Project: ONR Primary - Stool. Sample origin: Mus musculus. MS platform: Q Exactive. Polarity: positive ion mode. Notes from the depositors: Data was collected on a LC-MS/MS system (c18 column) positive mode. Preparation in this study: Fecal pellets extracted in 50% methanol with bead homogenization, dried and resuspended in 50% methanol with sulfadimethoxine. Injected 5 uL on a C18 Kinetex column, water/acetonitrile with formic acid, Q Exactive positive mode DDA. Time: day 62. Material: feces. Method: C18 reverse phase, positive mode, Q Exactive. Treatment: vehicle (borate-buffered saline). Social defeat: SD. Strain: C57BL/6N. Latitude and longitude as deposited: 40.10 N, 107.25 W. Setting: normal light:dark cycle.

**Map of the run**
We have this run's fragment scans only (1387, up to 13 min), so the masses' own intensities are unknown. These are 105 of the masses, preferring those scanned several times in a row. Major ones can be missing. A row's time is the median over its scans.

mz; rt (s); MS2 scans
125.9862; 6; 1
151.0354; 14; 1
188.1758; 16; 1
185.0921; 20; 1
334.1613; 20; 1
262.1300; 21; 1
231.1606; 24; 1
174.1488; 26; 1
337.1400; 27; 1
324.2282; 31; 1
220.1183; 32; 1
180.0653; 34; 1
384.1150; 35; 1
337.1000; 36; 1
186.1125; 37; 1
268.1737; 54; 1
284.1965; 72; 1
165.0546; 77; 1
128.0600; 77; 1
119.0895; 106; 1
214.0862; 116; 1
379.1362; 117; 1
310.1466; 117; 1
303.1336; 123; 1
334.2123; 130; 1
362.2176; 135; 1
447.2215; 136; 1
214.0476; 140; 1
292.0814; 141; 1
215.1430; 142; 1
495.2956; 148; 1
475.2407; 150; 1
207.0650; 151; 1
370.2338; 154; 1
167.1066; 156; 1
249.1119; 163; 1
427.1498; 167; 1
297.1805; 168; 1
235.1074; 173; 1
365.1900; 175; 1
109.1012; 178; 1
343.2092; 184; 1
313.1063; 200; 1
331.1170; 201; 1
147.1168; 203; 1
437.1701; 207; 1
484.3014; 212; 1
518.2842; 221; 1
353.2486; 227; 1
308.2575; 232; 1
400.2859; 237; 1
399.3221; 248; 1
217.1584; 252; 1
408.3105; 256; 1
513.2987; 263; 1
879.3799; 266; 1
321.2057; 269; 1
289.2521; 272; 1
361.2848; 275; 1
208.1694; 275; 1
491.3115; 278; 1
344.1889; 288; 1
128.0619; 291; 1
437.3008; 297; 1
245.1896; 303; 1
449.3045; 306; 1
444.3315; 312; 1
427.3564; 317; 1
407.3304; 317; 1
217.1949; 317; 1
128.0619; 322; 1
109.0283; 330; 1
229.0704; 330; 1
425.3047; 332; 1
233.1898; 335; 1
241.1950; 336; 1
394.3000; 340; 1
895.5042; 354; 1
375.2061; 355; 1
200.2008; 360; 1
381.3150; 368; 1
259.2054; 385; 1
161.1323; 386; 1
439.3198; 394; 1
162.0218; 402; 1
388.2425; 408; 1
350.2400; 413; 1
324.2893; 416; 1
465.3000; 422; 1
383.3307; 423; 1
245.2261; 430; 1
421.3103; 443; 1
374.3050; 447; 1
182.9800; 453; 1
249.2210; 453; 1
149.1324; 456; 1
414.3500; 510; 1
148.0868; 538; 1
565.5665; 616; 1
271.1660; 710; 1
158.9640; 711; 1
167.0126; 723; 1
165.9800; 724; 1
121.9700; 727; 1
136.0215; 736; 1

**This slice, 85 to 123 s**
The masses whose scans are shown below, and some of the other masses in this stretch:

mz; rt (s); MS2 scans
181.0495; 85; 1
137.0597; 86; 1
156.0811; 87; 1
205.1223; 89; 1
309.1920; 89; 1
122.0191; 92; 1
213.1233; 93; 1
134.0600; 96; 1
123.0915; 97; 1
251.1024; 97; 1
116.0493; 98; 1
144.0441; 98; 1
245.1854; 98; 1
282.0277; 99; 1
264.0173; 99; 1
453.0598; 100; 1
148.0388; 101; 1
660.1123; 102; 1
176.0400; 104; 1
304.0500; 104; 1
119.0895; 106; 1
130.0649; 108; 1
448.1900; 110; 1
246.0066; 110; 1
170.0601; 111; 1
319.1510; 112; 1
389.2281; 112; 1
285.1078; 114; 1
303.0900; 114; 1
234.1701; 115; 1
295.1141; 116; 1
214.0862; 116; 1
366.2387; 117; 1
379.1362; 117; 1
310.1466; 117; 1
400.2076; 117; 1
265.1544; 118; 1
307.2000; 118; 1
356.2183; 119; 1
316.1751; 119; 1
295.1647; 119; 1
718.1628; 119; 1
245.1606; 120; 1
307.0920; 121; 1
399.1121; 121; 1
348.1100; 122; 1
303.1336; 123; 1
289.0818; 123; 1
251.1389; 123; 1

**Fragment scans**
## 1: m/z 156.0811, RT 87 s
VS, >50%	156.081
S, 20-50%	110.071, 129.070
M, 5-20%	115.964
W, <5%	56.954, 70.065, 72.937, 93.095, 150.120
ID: Ion formula probably C11H10N+.

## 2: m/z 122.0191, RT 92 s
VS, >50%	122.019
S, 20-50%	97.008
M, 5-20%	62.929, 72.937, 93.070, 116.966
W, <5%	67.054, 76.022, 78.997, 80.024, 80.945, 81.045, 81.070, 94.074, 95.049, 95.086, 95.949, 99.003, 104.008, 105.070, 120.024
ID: Precursor loses H2O to 104.008.

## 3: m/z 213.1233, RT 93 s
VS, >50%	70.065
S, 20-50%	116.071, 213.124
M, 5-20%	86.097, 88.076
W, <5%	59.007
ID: [M+H]+ of C10H16N2O3; a weak lead is Pro-Pro, O=C(O)C1CCCN1C(=O)C1CCCN1 or something close to it. (p = 0.61). Likely class: Carboxylic acids and derivatives.
Assigned peaks:
213.124 = C10H17N2O3+ precursor
116.071 = C5H10NO2+ (C5H7NO lost)
88.076 = C4H10NO+
86.097 = C5H12N+
70.065 = C4H8N+

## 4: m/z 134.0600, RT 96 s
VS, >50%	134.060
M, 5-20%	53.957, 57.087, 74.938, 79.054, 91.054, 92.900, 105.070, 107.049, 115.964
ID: The ion is C8H8NO+.

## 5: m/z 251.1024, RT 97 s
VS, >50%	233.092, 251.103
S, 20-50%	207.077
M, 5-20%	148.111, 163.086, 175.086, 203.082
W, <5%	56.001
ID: The ion is C12H15N2O4+. (p = 0.99).
Assigned peaks:
251.103 = C12H15N2O4+ precursor
233.092 = C12H13N2O3+ (H2O lost)
207.077 = C10H11N2O3+ (C2H4O lost)
203.082 = C11H11N2O2+ (CH4O2 lost)
175.086 = C10H11N2O+ (C2H4O3 lost)
163.086 = C9H11N2O+ (C3H4O3 lost)
148.111 = C10H14N+

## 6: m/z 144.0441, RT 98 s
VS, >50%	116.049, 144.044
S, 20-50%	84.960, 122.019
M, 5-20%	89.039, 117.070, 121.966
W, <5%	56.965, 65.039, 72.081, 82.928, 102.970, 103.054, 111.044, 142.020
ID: The ion is C9H6NO+. (p = 0.91).
Assigned peaks:
144.044 = C9H6NO+ precursor
116.049 = C8H6N+ (CO lost)
89.039 = C7H5+ (C2HNO lost)

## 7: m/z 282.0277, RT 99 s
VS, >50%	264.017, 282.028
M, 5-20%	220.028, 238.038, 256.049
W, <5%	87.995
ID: Reads as metal adduct ion. (p = 0.64)

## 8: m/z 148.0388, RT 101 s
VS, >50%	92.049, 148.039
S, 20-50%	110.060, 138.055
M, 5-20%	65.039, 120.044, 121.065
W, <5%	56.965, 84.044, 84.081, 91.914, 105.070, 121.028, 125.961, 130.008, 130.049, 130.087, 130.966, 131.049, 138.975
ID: The ion is C8H6NO2+. (p = 1.00).
Assigned peaks:
148.039 = C8H6NO2+ precursor
120.044 = C7H6NO+ (CO lost)
92.049 = C6H6N+ (C2O2 lost)
65.039 = C5H5+ (C3HNO2 lost)

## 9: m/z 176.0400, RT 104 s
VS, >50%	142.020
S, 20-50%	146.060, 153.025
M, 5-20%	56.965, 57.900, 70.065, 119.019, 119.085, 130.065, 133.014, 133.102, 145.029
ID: Low-mass fragments fit 130.065 C9H8N+.

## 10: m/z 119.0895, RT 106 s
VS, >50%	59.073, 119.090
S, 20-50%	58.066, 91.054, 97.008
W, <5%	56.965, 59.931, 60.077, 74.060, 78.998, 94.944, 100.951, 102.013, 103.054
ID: Unknown.

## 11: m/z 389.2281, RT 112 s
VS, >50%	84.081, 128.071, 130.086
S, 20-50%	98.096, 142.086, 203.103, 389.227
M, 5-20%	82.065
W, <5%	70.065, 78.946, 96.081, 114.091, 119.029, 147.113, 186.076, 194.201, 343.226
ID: C18H33N2O7+; most likely C18H32N2O7 as [M+H]+. No structure assigned. (p = 0.95). Likely class: Carboxylic acids and derivatives.
Assigned peaks:
389.227 = C18H33N2O7+ precursor
203.103 = C8H15N2O4+
186.076 = C8H12NO4+
142.086 = C7H12NO2+
130.086 = C6H12NO2+
128.071 = C6H10NO2+
98.096 = C6H12N+
84.081 = C5H10N+
82.065 = C5H8N+
70.065 = C4H8N+

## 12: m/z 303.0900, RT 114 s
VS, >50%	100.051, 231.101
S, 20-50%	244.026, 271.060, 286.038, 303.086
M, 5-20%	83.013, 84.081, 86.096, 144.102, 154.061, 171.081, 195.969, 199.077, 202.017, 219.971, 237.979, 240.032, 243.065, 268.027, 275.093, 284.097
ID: Low-mass fragments fit 100.051 C3H6N3O+, 84.081 C5H10N+, 83.013 C4H3O2+.

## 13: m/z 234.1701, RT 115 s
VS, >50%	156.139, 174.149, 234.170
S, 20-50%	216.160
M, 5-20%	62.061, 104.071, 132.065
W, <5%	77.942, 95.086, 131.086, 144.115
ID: C11H24NO4+; most likely C11H23NO4 as [M+H]+. No structure assigned. (p = 0.99).
Possible structures for C11H23NO4 [M+H]+ (probability):
CCCCCC(O)C(CC(=O)O)NCCO (in silico), p=0.10
none of these, p=0.90
Assigned peaks:
234.170 = C11H24NO4+ precursor
216.160 = C11H22NO3+ (H2O lost)
174.149 = C9H20NO2+ (C2H4O2 lost)
156.139 = C9H18NO+ (C2H6O3 lost)
132.065 = C5H10NO3+
104.071 = C4H10NO2+
95.086 = C7H11+
62.061 = C2H8NO+

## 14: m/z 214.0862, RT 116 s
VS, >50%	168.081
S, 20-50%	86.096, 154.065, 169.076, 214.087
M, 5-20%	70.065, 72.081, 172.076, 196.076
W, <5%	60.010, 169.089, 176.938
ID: C13H12NO2+; most likely C13H11NO2 as [M+H]+. No structure assigned. (p = 0.73).
Assigned peaks:
214.087 = C13H12NO2+ precursor
196.076 = C13H10NO+ (H2O lost)
172.076 = C11H10NO+ (C2H2O lost)
168.081 = C12H10N+ (CH2O2 lost)
154.065 = C11H8N+ (C2H4O2 lost)

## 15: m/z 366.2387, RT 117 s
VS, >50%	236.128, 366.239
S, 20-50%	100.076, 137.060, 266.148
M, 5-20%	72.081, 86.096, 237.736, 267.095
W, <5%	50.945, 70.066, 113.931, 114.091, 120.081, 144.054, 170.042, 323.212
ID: C19H32N3O4+; most likely C19H31N3O4 as [M+H]+. No structure assigned. (p = 0.87).
Possible structures for C19H31N3O4 [M+H]+ (probability):
COc1cc(CCC(=O)NCCCNCCCCNC(C)=O)ccc1O (in silico), p=0.13
COc1cc(CCC(=O)NCCCCNCCCNC(C)=O)ccc1O (in silico), p=0.04
none of these, p=0.83
Assigned peaks:
366.239 = C19H32N3O4+ precursor
236.128 = C13H18NO3+
137.060 = C8H9O2+
120.081 = C8H10N+
114.091 = C6H12NO+
100.076 = C5H10NO+
86.096 = C5H12N+
72.081 = C4H10N+
70.066 = C4H8N+

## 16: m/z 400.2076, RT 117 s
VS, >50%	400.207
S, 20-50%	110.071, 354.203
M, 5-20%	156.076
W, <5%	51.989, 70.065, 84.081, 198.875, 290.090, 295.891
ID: Level 4: C18H29N3O7 | [M+H]+.
Assigned peaks:
400.207 = C18H30N3O7+ precursor
354.203 = C17H28N3O5+ (CH2O2 lost)
156.076 = C6H10N3O2+
110.071 = C5H8N3+
84.081 = C5H10N+
70.065 = C4H8N+

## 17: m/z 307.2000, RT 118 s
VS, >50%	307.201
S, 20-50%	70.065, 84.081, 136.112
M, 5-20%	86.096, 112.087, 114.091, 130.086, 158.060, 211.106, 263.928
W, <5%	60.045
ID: Low-mass fragments fit 136.112 C9H14N+, 130.086 C6H12NO2+, 114.091 C6H12NO+, 112.087 C5H10N3+, 86.096 C5H12N+, 84.081 C5H10N+, 70.065 C4H8N+.

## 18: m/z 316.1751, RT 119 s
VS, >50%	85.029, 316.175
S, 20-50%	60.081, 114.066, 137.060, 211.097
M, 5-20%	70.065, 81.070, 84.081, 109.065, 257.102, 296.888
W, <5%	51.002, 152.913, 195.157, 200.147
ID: CAR 8:2;O2, C15H25NO6, [M+H]+; acylcarnitine by its class-specific fragments. Only the carbons, unsaturation and extra oxygens of the chain are known.
Assigned peaks:
316.175 = C15H26NO6+ precursor
257.102 = C12H17O6+ (C3H9N lost)
211.097 = C11H15O4+
137.060 = C8H9O2+
109.065 = C7H9O+
85.029 = C4H5O2+
84.081 = C5H10N+
81.070 = C6H9+
70.065 = C4H8N+
60.081 = C3H10N+

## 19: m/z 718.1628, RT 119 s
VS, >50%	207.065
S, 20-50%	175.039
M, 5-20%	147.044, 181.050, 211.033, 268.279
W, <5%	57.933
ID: Candidate ion formulas, none certain: C32H32NO18+ 0.10.

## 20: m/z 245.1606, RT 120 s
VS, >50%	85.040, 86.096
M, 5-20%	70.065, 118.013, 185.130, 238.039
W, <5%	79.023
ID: Candidate ion formulas, none certain: C10H21N4O3+ 0.65. The first would be C10H20N4O3 as [M+H]+. Under C10H21N4O3+: assigned product ions: 185.130 C9H17N2O2+, 86.096 C5H12N+, 85.040 C3H5N2O+, 70.065 C4H8N+.

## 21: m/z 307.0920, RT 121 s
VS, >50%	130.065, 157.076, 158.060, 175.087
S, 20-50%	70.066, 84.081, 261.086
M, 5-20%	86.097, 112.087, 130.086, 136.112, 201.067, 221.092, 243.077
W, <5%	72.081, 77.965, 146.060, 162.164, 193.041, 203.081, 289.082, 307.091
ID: C14H15N2O6+; most likely C14H14N2O6 as [M+H]+. No structure assigned. (p = 0.75).
Assigned peaks:
307.091 = C14H15N2O6+ precursor
261.086 = C13H13N2O4+ (CH2O2 lost)
243.077 = C13H11N2O3+ (CH2O2 + H2O lost)
221.092 = C11H13N2O3+ (C3H2O3 lost)
201.067 = C11H9N2O2+
175.087 = C10H11N2O+
158.060 = C10H8NO+
157.076 = C10H9N2+
146.060 = C9H8NO+
130.065 = C9H8N+
84.081 = C5H10N+
70.066 = C4H8N+

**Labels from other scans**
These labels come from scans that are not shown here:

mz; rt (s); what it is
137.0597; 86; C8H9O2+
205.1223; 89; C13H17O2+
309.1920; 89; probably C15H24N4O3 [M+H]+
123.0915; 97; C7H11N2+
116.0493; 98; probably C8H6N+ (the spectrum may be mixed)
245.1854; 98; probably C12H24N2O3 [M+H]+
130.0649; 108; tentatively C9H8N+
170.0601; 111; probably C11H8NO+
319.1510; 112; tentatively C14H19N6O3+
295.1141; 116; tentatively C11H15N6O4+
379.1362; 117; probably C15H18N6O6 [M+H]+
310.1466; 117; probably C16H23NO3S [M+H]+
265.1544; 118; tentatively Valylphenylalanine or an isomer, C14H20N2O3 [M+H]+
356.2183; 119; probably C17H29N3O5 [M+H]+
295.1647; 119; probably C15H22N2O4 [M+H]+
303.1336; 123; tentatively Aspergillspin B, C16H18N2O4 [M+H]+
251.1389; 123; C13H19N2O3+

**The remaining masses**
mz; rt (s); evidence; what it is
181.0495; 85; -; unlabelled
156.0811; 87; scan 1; tentatively C11H10N+
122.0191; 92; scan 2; unlabelled
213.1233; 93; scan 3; tentatively Pro-Pro or an isomer, C10H16N2O3 [M+H]+
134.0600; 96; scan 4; probably C8H8NO+
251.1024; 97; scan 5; C12H15N2O4+
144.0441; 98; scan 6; C9H6NO+
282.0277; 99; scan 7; probably a metal adduct ion
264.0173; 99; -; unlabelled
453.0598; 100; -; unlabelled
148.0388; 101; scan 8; C8H6NO2+
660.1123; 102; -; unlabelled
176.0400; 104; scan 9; unlabelled
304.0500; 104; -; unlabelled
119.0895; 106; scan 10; unlabelled
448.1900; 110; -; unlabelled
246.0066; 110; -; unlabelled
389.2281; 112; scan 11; probably C18H32N2O7 [M+H]+
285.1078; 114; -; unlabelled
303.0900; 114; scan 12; unlabelled
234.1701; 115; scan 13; probably C11H23NO4 [M+H]+
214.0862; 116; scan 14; probably C13H11NO2 [M+H]+
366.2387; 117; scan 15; probably C19H31N3O4 [M+H]+
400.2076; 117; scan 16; probably C18H29N3O7 [M+H]+
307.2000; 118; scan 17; unlabelled
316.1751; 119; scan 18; CAR 8:2;O2, C15H25NO6 [M+H]+
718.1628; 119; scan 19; unlabelled
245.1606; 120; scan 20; unlabelled
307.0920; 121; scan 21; probably C14H14N2O6 [M+H]+
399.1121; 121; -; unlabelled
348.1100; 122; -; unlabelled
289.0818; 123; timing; probably [M+H-H2O]+ of the molecule that gives 307.0920 (C14H14N2O6)

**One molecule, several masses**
- At 121 s, 2 masses probably come from one molecule, C14H14N2O6: 307.0920 [M+H]+ and 289.0818 [M+H-H2O]+.